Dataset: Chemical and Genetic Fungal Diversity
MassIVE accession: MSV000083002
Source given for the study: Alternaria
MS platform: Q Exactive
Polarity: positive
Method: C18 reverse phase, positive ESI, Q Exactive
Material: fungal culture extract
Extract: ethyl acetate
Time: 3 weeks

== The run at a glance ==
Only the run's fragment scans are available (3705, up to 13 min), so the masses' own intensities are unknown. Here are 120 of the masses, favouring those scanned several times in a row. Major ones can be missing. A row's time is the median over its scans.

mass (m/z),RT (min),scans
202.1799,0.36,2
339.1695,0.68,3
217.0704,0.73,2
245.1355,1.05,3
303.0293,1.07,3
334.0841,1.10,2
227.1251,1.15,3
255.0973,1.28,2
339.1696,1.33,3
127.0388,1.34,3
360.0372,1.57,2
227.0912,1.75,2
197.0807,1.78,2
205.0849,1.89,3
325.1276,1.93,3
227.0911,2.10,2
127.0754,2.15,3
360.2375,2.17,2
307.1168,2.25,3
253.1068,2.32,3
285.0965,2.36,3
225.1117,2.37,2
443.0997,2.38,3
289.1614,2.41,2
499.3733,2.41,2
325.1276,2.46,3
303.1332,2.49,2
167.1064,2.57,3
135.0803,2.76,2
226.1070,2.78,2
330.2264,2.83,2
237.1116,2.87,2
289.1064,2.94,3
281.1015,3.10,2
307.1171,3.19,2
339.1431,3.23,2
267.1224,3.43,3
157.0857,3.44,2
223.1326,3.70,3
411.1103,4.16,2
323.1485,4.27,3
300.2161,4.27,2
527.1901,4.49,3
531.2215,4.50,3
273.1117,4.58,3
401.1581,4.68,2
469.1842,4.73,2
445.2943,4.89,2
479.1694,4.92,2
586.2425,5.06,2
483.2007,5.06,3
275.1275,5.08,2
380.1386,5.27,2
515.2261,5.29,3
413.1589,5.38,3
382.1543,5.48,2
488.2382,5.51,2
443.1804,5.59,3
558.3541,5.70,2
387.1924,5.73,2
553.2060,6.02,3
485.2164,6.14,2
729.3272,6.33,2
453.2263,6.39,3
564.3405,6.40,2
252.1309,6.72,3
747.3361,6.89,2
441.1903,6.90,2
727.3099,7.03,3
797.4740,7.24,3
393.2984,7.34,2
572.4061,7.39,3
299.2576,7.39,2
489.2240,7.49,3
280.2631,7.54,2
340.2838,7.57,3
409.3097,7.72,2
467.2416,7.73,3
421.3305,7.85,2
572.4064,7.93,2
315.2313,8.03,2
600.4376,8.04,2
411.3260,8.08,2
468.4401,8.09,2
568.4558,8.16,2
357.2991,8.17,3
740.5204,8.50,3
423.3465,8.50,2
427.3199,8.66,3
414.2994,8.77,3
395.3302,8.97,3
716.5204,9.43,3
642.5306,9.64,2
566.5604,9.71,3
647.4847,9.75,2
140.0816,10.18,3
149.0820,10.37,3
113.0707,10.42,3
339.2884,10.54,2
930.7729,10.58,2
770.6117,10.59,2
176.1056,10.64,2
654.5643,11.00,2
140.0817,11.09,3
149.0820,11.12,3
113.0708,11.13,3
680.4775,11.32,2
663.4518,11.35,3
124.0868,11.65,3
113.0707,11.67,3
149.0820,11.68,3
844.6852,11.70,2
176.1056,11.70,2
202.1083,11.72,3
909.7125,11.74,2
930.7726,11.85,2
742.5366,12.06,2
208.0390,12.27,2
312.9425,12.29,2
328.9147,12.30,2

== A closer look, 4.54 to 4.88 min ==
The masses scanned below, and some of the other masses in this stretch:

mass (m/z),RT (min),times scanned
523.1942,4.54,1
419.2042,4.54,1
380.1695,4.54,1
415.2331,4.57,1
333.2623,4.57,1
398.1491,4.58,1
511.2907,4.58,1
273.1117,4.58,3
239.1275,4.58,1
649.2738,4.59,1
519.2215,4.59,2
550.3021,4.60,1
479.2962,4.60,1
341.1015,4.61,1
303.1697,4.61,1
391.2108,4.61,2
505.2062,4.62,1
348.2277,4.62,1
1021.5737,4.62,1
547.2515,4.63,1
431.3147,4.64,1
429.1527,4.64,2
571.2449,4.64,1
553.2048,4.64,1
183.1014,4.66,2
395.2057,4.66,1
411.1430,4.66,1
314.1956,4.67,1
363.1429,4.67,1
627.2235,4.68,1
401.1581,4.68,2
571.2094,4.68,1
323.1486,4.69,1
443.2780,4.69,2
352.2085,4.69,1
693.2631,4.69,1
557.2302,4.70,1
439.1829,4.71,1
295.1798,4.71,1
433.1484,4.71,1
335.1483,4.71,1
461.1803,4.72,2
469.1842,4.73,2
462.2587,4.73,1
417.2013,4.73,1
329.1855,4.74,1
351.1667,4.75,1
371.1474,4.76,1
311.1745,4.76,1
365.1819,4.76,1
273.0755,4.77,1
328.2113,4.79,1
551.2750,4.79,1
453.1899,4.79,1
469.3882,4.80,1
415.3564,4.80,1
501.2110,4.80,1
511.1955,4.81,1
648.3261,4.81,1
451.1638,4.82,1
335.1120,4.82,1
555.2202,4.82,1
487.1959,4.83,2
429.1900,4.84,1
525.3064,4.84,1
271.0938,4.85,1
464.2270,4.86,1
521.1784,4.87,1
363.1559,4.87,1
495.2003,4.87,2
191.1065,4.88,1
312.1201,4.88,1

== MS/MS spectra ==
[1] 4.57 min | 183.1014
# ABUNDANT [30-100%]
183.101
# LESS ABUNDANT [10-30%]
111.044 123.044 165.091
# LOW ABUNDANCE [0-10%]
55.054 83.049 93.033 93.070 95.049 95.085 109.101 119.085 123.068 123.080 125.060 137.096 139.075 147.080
Composition C10H15O3+; not identified further.
Fragment ions: 183.101 C10H15O3+ precursor; 165.091 C10H13O2+; 147.080 C10H11O+; 139.075 C8H11O2+; 137.096 C9H13O+; 125.060 C7H9O2+; 123.080 C8H11O+; 123.044 C7H7O2+; 119.085 C9H11+; 111.044 C6H7O2+; 109.101 C8H13+; 95.085 C7H11+; 95.049 C6H7O+; 93.070 C7H9+; 93.033 C6H5O+; 83.049 C5H7O+; 55.054 C4H7+

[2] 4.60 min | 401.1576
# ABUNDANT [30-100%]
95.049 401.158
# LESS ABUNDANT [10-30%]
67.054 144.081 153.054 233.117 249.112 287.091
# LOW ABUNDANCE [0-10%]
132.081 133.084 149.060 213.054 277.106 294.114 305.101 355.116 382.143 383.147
Ion C22H25O7+, likely [M+H]+ of C22H24O7; structure open.
Fragment ions: 401.158 C22H25O7+ precursor; 383.147 C22H23O6+; 355.116 C20H19O6+; 305.101 C16H17O6+; 287.091 C16H15O5+; 277.106 C15H17O5+; 249.112 C14H17O4+; 233.117 C14H17O3+; 213.054 C13H9O3+; 153.054 C8H9O3+; 149.060 C9H9O2+; 95.049 C6H7O+; 67.054 C5H7+

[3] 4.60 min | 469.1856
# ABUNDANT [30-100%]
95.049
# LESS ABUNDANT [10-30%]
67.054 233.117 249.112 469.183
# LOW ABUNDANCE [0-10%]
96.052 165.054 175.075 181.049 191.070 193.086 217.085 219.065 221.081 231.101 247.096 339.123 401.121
Ion C26H29O8+, likely [M+H]+ of C26H28O8; structure open.
Fragment ions: 469.183 C26H29O8+ precursor; 249.112 C14H17O4+; 233.117 C14H17O3+; 231.101 C14H15O3+; 221.081 C12H13O4+; 191.070 C11H11O3+; 181.049 C9H9O4+; 165.054 C9H9O3+; 95.049 C6H7O+; 67.054 C5H7+

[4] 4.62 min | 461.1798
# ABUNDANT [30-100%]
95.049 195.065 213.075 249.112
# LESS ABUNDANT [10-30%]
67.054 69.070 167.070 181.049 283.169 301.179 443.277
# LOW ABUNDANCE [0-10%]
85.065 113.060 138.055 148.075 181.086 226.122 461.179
Composition C24H29O9+; not identified further.
Fragment ions: 461.179 C24H29O9+ precursor; 301.179 C19H25O3+; 283.169 C19H23O2+; 249.112 C14H17O4+; 213.075 C10H13O5+; 195.065 C10H11O4+; 181.086 C10H13O3+; 181.049 C9H9O4+; 167.070 C9H11O3+; 113.060 C6H9O2+; 95.049 C6H7O+; 85.065 C5H9O+; 69.070 C5H9+; 67.054 C5H7+

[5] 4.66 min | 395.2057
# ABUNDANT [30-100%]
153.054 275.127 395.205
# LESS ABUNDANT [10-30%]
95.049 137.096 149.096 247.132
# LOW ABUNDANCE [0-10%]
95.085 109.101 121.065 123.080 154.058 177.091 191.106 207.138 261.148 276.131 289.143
Ion C21H31O7+, likely [M+H]+ of C21H30O7; structure open.
Fragment ions: 395.205 C21H31O7+ precursor; 289.143 C17H21O4+; 275.127 C16H19O4+; 261.148 C16H21O3+; 247.132 C15H19O3+; 207.138 C13H19O2+; 191.106 C12H15O2+; 177.091 C11H13O2+; 153.054 C8H9O3+; 149.096 C10H13O+; 137.096 C9H13O+; 123.080 C8H11O+; 121.065 C8H9O+; 109.101 C8H13+; 95.085 C7H11+; 95.049 C6H7O+
Structure candidates for C21H30O7 [M+H]+, most likely first: Emerone C, Cc1oc(=O)c2c(c1C)OC1(C)C(C2)C(C)C(C)(O)OC1C(O)C(=O)C(C)C (0.38); not listed (0.62)

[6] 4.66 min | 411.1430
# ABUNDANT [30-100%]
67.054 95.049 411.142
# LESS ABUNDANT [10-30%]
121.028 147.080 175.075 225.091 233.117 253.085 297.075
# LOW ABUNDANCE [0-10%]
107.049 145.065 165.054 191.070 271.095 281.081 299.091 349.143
Composition C23H23O7+; not identified further.
Fragment ions: 411.142 C23H23O7+ precursor; 349.143 C22H21O4+; 299.091 C17H15O5+; 297.075 C17H13O5+; 281.081 C17H13O4+; 271.095 C16H15O4+; 253.085 C16H13O3+; 233.117 C14H17O3+; 225.091 C15H13O2+; 191.070 C11H11O3+; 175.075 C11H11O2+; 165.054 C9H9O3+; 147.080 C10H11O+; 145.065 C10H9O+; 121.028 C7H5O2+; 107.049 C7H7O+; 95.049 C6H7O+; 67.054 C5H7+

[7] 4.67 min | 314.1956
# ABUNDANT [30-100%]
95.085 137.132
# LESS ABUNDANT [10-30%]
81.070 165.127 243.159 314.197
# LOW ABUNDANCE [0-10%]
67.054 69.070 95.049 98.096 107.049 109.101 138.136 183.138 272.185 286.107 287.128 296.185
Composition C16H28NO5+; not identified further.
Fragment ions: 314.197 C16H28NO5+ precursor; 296.185 C16H26NO4+; 243.159 C13H23O4+; 183.138 C11H19O2+; 165.127 C11H17O+; 137.132 C10H17+; 109.101 C8H13+; 107.049 C7H7O+; 98.096 C6H12N+; 95.085 C7H11+; 95.049 C6H7O+; 81.070 C6H9+; 69.070 C5H9+

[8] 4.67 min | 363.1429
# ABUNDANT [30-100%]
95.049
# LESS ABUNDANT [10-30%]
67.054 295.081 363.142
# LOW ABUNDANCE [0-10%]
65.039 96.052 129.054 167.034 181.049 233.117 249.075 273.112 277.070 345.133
Composition C19H23O7+; not identified further.
Fragment ions: 363.142 C19H23O7+ precursor; 295.081 C14H15O7+; 277.070 C14H13O6+; 95.049 C6H7O+; 67.054 C5H7+

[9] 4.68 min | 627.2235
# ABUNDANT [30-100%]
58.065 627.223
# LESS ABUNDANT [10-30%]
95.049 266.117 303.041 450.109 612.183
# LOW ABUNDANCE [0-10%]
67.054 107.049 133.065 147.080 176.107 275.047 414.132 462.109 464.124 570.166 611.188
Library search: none. Formula: undetermined. Low-mass fragments fit 107.049 C7H7O+, 95.049 C6H7O+, 58.065 C3H8N+.

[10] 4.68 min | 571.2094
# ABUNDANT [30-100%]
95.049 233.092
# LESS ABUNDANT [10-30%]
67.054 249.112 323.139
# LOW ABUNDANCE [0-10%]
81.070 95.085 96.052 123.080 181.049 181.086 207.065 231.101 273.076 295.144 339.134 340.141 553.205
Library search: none. Ranked ion formulas (unconfirmed): C29H35N2O8S+ 0.20. Low-mass fragments fit 95.085 C7H11+, 95.049 C6H7O+, 67.054 C5H7+.

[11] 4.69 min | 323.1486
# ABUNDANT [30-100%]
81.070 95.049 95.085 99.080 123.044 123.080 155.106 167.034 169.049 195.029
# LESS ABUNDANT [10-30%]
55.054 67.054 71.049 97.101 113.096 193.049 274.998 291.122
Tentatively COC1CCCC(C)OC(=O)Cc2cc(O)cc(O)c2C(=O)C1 (C17H22O6, [M+H]+).
Fragment ions: 291.122 C16H19O5+; 195.029 C9H7O5+; 193.049 C10H9O4+; 169.049 C8H9O4+; 167.034 C8H7O4+; 155.106 C9H15O2+; 123.080 C8H11O+; 123.044 C7H7O2+; 113.096 C7H13O+; 99.080 C6H11O+; 97.101 C7H13+; 95.085 C7H11+; 95.049 C6H7O+; 81.070 C6H9+; 71.049 C4H7O+; 67.054 C5H7+; 55.054 C4H7+
Structure candidates for C17H22O6 [M+H]+, most likely first: COC1CCCC(C)OC(=O)Cc2cc(O)cc(O)c2C(=O)C1 (0.57); COC1CCC(=O)c2c(O)cc(O)cc2CC(=O)OC(C)CC1 (0.05); not listed (0.38)

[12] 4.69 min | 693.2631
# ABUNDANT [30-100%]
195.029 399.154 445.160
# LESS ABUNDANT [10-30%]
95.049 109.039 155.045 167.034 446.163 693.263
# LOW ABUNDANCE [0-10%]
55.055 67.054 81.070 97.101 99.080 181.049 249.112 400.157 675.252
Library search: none. Ranked ion formulas (unconfirmed): C36H41N2O12+ 0.13. Low-mass fragments fit 155.045 C6H7N2O3+, 109.039 C5H5N2O+, 95.049 C6H7O+, 67.054 C5H7+.

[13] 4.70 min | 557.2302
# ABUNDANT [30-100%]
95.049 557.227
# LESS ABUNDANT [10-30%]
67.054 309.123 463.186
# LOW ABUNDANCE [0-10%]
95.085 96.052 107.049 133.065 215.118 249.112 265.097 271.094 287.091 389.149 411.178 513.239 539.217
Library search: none. Formula: undetermined. Low-mass fragments fit 107.049 C7H7O+, 95.049 C6H7O+, 67.054 C5H7+.

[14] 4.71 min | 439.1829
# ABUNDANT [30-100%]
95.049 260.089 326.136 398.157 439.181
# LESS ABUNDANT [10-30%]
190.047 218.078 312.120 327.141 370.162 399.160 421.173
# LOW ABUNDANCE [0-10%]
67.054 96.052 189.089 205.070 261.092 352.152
Ion C22H28N2NaO6+, likely [M+Na]+ of C22H28N2O6; structure open. Another ion of the same compound would help confirm this.
Fragment ions: 439.181 C22H28N2NaO6+ precursor; 421.173 C22H26N2NaO5+; 398.157 C20H25NNaO6+; 370.162 C19H25NNaO5+; 352.152 C19H23NNaO4+; 326.136 C17H21NNaO4+; 312.120 C16H19NNaO4+; 260.089 C12H15NNaO4+; 218.078 C10H13NNaO3+; 205.070 C8H13O6+; 190.047 C8H9NNaO3+; 189.089 C10H14NaO2+; 95.049 C6H7O+; 67.054 C5H7+

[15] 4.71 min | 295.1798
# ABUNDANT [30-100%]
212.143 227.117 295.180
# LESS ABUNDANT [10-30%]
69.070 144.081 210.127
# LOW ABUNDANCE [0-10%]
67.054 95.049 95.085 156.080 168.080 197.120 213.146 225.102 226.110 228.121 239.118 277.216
Ion C19H23N2O+, likely [M+H]+ of C19H22N2O; structure open.
Fragment ions: 295.180 C19H23N2O+ precursor; 239.118 C15H15N2O+; 227.117 C14H15N2O+; 225.102 C14H13N2O+; 212.143 C15H18N+; 210.127 C15H16N+; 168.080 C12H10N+; 144.081 C10H10N+; 95.049 C6H7O+; 69.070 C5H9+

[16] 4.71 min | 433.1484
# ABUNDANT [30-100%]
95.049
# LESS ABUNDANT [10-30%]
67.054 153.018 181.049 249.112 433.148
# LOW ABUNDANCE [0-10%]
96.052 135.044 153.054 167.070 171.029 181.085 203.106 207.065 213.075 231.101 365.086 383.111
Ion formula probably C22H25O9+.
Fragment ions: 433.148 C22H25O9+ precursor; 365.086 C17H17O9+; 249.112 C14H17O4+; 231.101 C14H15O3+; 213.075 C10H13O5+; 203.106 C13H15O2+; 181.049 C9H9O4+; 171.029 C7H7O5+; 167.070 C9H11O3+; 153.018 C7H5O4+; 135.044 C8H7O2+; 95.049 C6H7O+; 67.054 C5H7+

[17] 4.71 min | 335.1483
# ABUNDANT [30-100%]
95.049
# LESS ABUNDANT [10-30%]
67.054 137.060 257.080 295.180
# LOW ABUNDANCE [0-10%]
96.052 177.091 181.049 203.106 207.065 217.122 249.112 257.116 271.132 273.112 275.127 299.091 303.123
Composition C18H23O6+; not identified further.
Fragment ions: 303.123 C17H19O5+; 275.127 C16H19O4+; 273.112 C16H17O4+; 271.132 C17H19O3+; 257.116 C16H17O3+; 257.080 C15H13O4+; 249.112 C14H17O4+; 217.122 C14H17O2+; 207.065 C11H11O4+; 203.106 C13H15O2+; 181.049 C9H9O4+; 137.060 C8H9O2+; 95.049 C6H7O+; 67.054 C5H7+

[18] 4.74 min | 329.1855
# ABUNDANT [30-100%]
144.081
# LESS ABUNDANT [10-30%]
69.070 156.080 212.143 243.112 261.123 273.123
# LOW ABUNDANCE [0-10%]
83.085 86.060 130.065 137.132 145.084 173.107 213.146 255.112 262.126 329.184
Ion C19H25N2O3+, likely [M+H]+ of C19H24N2O3; structure open. Class: Indoles and derivatives.
Fragment ions: 329.184 C19H25N2O3+ precursor; 273.123 C15H17N2O3+; 261.123 C14H17N2O3+; 255.112 C15H15N2O2+; 243.112 C14H15N2O2+; 212.143 C15H18N+; 173.107 C11H13N2+; 156.080 C11H10N+; 144.081 C10H10N+; 83.085 C6H11+; 69.070 C5H9+

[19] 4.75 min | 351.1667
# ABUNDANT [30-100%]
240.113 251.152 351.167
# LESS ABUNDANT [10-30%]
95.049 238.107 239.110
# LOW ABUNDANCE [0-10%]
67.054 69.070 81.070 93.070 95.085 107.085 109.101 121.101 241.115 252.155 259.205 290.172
Appears at about the same time as scan 18, and the two masses fit one molecule, C19H24N2O3, as [M+H]+ there and [M+Na]+ here. That would make the ion C19H24N2NaO3+.
Fragment ions: 351.167 C19H24N2NaO3+ precursor; 251.152 C15H20N2Na+; 240.113 C14H17NaO2+•; 238.107 C13H15N2NaO+•; 121.101 C9H13+; 109.101 C8H13+; 107.085 C8H11+; 95.085 C7H11+; 95.049 C6H7O+; 93.070 C7H9+; 81.070 C6H9+; 69.070 C5H9+; 67.054 C5H7+

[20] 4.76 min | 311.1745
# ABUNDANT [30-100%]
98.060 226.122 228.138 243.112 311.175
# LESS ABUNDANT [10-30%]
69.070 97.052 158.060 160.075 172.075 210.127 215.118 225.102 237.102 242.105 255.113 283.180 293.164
Ion C19H23N2O2+, likely [M+H]+ of C19H22N2O2; structure open.
Fragment ions: 311.175 C19H23N2O2+ precursor; 293.164 C19H21N2O+; 283.180 C18H23N2O+; 255.113 C15H15N2O2+; 243.112 C14H15N2O2+; 242.105 C14H14N2O2+•; 237.102 C15H13N2O+; 228.138 C15H18NO+; 226.122 C15H16NO+; 225.102 C14H13N2O+; 215.118 C13H15N2O+; 210.127 C15H16N+; 172.075 C11H10NO+; 160.075 C10H10NO+; 158.060 C10H8NO+; 98.060 C5H8NO+; 69.070 C5H9+

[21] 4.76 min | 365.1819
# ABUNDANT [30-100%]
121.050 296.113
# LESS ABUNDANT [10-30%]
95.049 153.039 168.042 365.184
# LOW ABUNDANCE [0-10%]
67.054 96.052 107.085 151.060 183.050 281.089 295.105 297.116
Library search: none. Formula: undetermined. Low-mass fragments fit 121.050 C4H9O4+, 95.049 C6H7O+, 67.054 C5H7+.

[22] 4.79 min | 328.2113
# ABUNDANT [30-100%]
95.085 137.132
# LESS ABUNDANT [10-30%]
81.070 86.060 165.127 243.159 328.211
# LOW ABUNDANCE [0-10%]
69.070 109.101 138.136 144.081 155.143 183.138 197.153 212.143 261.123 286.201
Composition C17H30NO5+; not identified further.
Fragment ions: 328.211 C17H30NO5+ precursor; 286.201 C15H28NO4+; 243.159 C13H23O4+; 183.138 C11H19O2+; 165.127 C11H17O+; 144.081 C10H10N+; 137.132 C10H17+; 109.101 C8H13+; 95.085 C7H11+; 86.060 C4H8NO+; 81.070 C6H9+; 69.070 C5H9+

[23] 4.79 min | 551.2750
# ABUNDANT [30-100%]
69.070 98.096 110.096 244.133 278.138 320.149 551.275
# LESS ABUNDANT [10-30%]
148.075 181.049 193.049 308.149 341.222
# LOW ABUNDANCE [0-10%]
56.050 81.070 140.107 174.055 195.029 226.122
Ion C31H39N2O7+, likely [M+H]+ of C31H38N2O7; structure open. A better scan would help confirm this.
Fragment ions: 551.275 C31H39N2O7+ precursor; 341.222 C21H29N2O2+; 320.149 C17H22NO5+; 308.149 C16H22NO5+; 278.138 C15H20NO4+; 244.133 C15H18NO2+; 226.122 C15H16NO+; 195.029 C9H7O5+; 193.049 C10H9O4+; 181.049 C9H9O4+; 174.055 C10H8NO2+; 148.075 C9H10NO+; 140.107 C8H14NO+; 110.096 C7H12N+; 98.096 C6H12N+; 81.070 C6H9+; 69.070 C5H9+; 56.050 C3H6N+

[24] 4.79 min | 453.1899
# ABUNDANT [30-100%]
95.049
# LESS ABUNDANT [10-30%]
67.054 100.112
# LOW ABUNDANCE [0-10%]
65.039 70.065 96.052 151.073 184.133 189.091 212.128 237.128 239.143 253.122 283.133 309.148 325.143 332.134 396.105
Composition C26H29O7+; not identified further.
Fragment ions: 325.143 C20H21O4+; 309.148 C20H21O3+; 95.049 C6H7O+; 67.054 C5H7+

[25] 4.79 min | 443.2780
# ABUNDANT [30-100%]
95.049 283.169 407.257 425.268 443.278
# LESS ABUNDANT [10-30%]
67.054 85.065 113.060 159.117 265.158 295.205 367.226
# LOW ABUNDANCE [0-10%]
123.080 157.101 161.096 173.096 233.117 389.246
Composition C27H39O5+; not identified further.
Fragment ions: 443.278 C27H39O5+ precursor; 425.268 C27H37O4+; 407.257 C27H35O3+; 389.246 C27H33O2+; 367.226 C24H31O3+; 295.205 C21H27O+; 283.169 C19H23O2+; 265.158 C19H21O+; 233.117 C14H17O3+; 173.096 C12H13O+; 161.096 C11H13O+; 159.117 C12H15+; 157.101 C12H13+; 123.080 C8H11O+; 113.060 C6H9O2+; 95.049 C6H7O+; 85.065 C5H9O+; 67.054 C5H7+

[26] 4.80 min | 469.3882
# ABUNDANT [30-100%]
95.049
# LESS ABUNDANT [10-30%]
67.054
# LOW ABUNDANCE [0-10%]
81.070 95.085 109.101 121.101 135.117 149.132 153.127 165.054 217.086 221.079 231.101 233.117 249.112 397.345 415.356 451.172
Ion formula probably C28H53O5+. Another ion of the same compound would help confirm this.
Fragment ions: 415.356 C28H47O2+; 397.345 C28H45O+; 165.054 C9H9O3+; 153.127 C10H17O+; 149.132 C11H17+; 135.117 C10H15+; 121.101 C9H13+; 109.101 C8H13+; 95.085 C7H11+; 95.049 C6H7O+; 81.070 C6H9+; 67.054 C5H7+

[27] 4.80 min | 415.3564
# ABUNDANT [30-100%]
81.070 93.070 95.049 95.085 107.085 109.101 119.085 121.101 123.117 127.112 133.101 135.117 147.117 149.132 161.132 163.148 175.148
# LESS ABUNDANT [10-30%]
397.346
Composition C28H47O2+; not identified further.
Fragment ions: 397.346 C28H45O+; 175.148 C13H19+; 163.148 C12H19+; 161.132 C12H17+; 149.132 C11H17+; 147.117 C11H15+; 135.117 C10H15+; 133.101 C10H13+; 127.112 C8H15O+; 123.117 C9H15+; 121.101 C9H13+; 119.085 C9H11+; 109.101 C8H13+; 107.085 C8H11+; 95.085 C7H11+; 95.049 C6H7O+; 93.070 C7H9+; 81.070 C6H9+

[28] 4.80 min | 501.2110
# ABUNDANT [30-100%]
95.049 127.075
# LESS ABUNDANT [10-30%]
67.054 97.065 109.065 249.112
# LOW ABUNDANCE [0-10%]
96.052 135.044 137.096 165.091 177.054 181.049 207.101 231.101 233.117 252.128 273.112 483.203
Composition C27H33O9+; not identified further.
Fragment ions: 273.112 C16H17O4+; 249.112 C14H17O4+; 233.117 C14H17O3+; 231.101 C14H15O3+; 207.101 C12H15O3+; 181.049 C9H9O4+; 177.054 C10H9O3+; 165.091 C10H13O2+; 137.096 C9H13O+; 135.044 C8H7O2+; 127.075 C7H11O2+; 109.065 C7H9O+; 97.065 C6H9O+; 95.049 C6H7O+; 67.054 C5H7+

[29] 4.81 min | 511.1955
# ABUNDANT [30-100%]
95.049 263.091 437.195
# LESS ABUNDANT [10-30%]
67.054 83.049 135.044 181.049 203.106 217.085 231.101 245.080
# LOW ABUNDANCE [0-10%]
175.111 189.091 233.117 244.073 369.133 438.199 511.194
Composition C28H31O9+; not identified further.
Fragment ions: 511.194 C28H31O9+ precursor; 437.195 C26H29O6+; 369.133 C21H21O6+; 263.091 C14H15O5+; 245.080 C14H13O4+; 233.117 C14H17O3+; 231.101 C14H15O3+; 217.085 C13H13O3+; 203.106 C13H15O2+; 189.091 C12H13O2+; 181.049 C9H9O4+; 175.111 C12H15O+; 135.044 C8H7O2+; 95.049 C6H7O+; 83.049 C5H7O+; 67.054 C5H7+

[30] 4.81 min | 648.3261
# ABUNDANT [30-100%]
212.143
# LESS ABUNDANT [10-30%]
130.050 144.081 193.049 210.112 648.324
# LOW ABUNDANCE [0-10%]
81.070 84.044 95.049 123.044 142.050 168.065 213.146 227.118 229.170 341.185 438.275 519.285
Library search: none. Ranked ion formulas (unconfirmed): C36H46N3O8+ 0.10. Low-mass fragments fit 168.065 C8H10NO3+, 144.081 C10H10N+, 130.050 C5H8NO3+, 81.070 C6H9+.

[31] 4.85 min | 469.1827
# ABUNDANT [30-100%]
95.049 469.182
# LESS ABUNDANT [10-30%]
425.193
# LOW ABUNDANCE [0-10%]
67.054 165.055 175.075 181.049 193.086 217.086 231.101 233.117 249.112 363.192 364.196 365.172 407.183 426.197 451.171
Ion C24H30NaO8+, likely [M+Na]+ of C24H30O8; structure open. Another ion of the same compound would help confirm this.
Fragment ions: 469.182 C24H30NaO8+ precursor; 451.171 C24H28NaO7+; 425.193 C23H30NaO6+; 407.183 C23H28NaO5+; 365.172 C21H26NaO4+; 363.192 C22H28NaO3+; 249.112 C14H17O4+; 233.117 C14H17O3+; 231.101 C14H15O3+; 217.086 C13H13O3+; 193.086 C11H13O3+; 181.049 C9H9O4+; 175.075 C11H11O2+; 165.055 C9H9O3+; 95.049 C6H7O+; 67.054 C5H7+

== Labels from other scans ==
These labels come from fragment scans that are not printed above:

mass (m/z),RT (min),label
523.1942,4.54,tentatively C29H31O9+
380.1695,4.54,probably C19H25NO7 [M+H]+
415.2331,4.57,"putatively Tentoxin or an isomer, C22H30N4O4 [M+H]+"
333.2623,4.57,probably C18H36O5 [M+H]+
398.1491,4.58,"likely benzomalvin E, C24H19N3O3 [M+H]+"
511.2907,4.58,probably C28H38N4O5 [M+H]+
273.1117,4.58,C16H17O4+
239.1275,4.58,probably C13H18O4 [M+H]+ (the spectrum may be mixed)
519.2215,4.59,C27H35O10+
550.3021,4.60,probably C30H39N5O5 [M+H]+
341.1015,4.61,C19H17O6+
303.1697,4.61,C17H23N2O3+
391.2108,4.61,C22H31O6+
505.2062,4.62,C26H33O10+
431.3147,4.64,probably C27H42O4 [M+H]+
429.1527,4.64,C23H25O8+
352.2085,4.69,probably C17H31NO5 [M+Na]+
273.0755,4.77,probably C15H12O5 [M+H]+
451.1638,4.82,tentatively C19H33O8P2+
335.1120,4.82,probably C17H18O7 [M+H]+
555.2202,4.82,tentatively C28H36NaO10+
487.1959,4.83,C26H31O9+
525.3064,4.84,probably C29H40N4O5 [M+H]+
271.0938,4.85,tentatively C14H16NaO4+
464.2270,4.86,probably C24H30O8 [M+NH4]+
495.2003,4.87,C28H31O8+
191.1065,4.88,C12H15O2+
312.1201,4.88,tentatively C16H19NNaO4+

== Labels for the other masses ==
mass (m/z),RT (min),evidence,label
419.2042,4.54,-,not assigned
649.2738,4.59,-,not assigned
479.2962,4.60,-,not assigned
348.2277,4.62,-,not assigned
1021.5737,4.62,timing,probably [2M+H]+ of the molecule that gives 511.2907 (C28H38N4O5)
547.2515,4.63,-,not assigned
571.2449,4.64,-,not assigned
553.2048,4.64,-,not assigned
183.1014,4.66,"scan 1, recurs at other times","C10H15O3+ (perhaps background, or a peak's tail)"
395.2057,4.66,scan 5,probably C21H30O7 [M+H]+
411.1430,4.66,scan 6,C23H23O7+
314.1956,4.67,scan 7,C16H28NO5+
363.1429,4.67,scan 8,C19H23O7+
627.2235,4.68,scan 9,not assigned
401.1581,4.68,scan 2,probably C22H24O7 [M+H]+
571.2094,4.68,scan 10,not assigned
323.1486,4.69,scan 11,"tentatively COC1CCCC(C)OC(=O)Cc2cc(O)cc(O)c2C(=O)C1, C17H22O6 [M+H]+"
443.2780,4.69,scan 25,C27H39O5+
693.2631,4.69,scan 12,not assigned
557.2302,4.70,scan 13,not assigned
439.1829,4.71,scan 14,probably C22H28N2O6 [M+Na]+
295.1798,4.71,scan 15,probably C19H22N2O [M+H]+
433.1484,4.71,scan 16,tentatively C22H25O9+
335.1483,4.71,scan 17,C18H23O6+
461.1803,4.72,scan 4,C24H29O9+
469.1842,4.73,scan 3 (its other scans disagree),probably C26H28O8 [M+H]+
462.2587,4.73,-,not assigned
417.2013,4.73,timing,probably [M+H]+ of the molecule that gives 439.1829 (C22H28N2O6)
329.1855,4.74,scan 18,probably C19H24N2O3 [M+H]+
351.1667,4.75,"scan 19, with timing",probably [M+Na]+ of the molecule that gives 329.1855 (C19H24N2O3)
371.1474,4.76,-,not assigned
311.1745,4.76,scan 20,probably C19H22N2O2 [M+H]+
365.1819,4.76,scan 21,not assigned
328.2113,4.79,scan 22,C17H30NO5+
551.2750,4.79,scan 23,probably C31H38N2O7 [M+H]+
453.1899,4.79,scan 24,C26H29O7+
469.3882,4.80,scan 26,tentatively C28H53O5+
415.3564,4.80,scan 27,C28H47O2+
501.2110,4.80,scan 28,C27H33O9+
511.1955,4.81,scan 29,C28H31O9+
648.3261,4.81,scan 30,not assigned
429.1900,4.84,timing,probably [M+H-H2O]+ of the molecule that gives 464.2270 (C24H30O8)
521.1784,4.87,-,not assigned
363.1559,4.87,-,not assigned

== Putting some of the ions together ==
- At 4.58 min, 2 masses probably come from one molecule, C28H38N4O5: 511.2907 [M+H]+ and 1021.5737 [2M+H]+.
- At 4.71 min, 2 masses probably come from one molecule, C22H28N2O6: 439.1829 [M+Na]+ and 417.2013 [M+H]+.
- At 4.74 min, 2 masses probably come from one molecule, C19H24N2O3: 329.1855 [M+H]+ and 351.1667 [M+Na]+.
- At 4.86 min, 2 masses probably come from one molecule, C24H30O8: 464.2270 [M+NH4]+ and 429.1900 [M+H-H2O]+.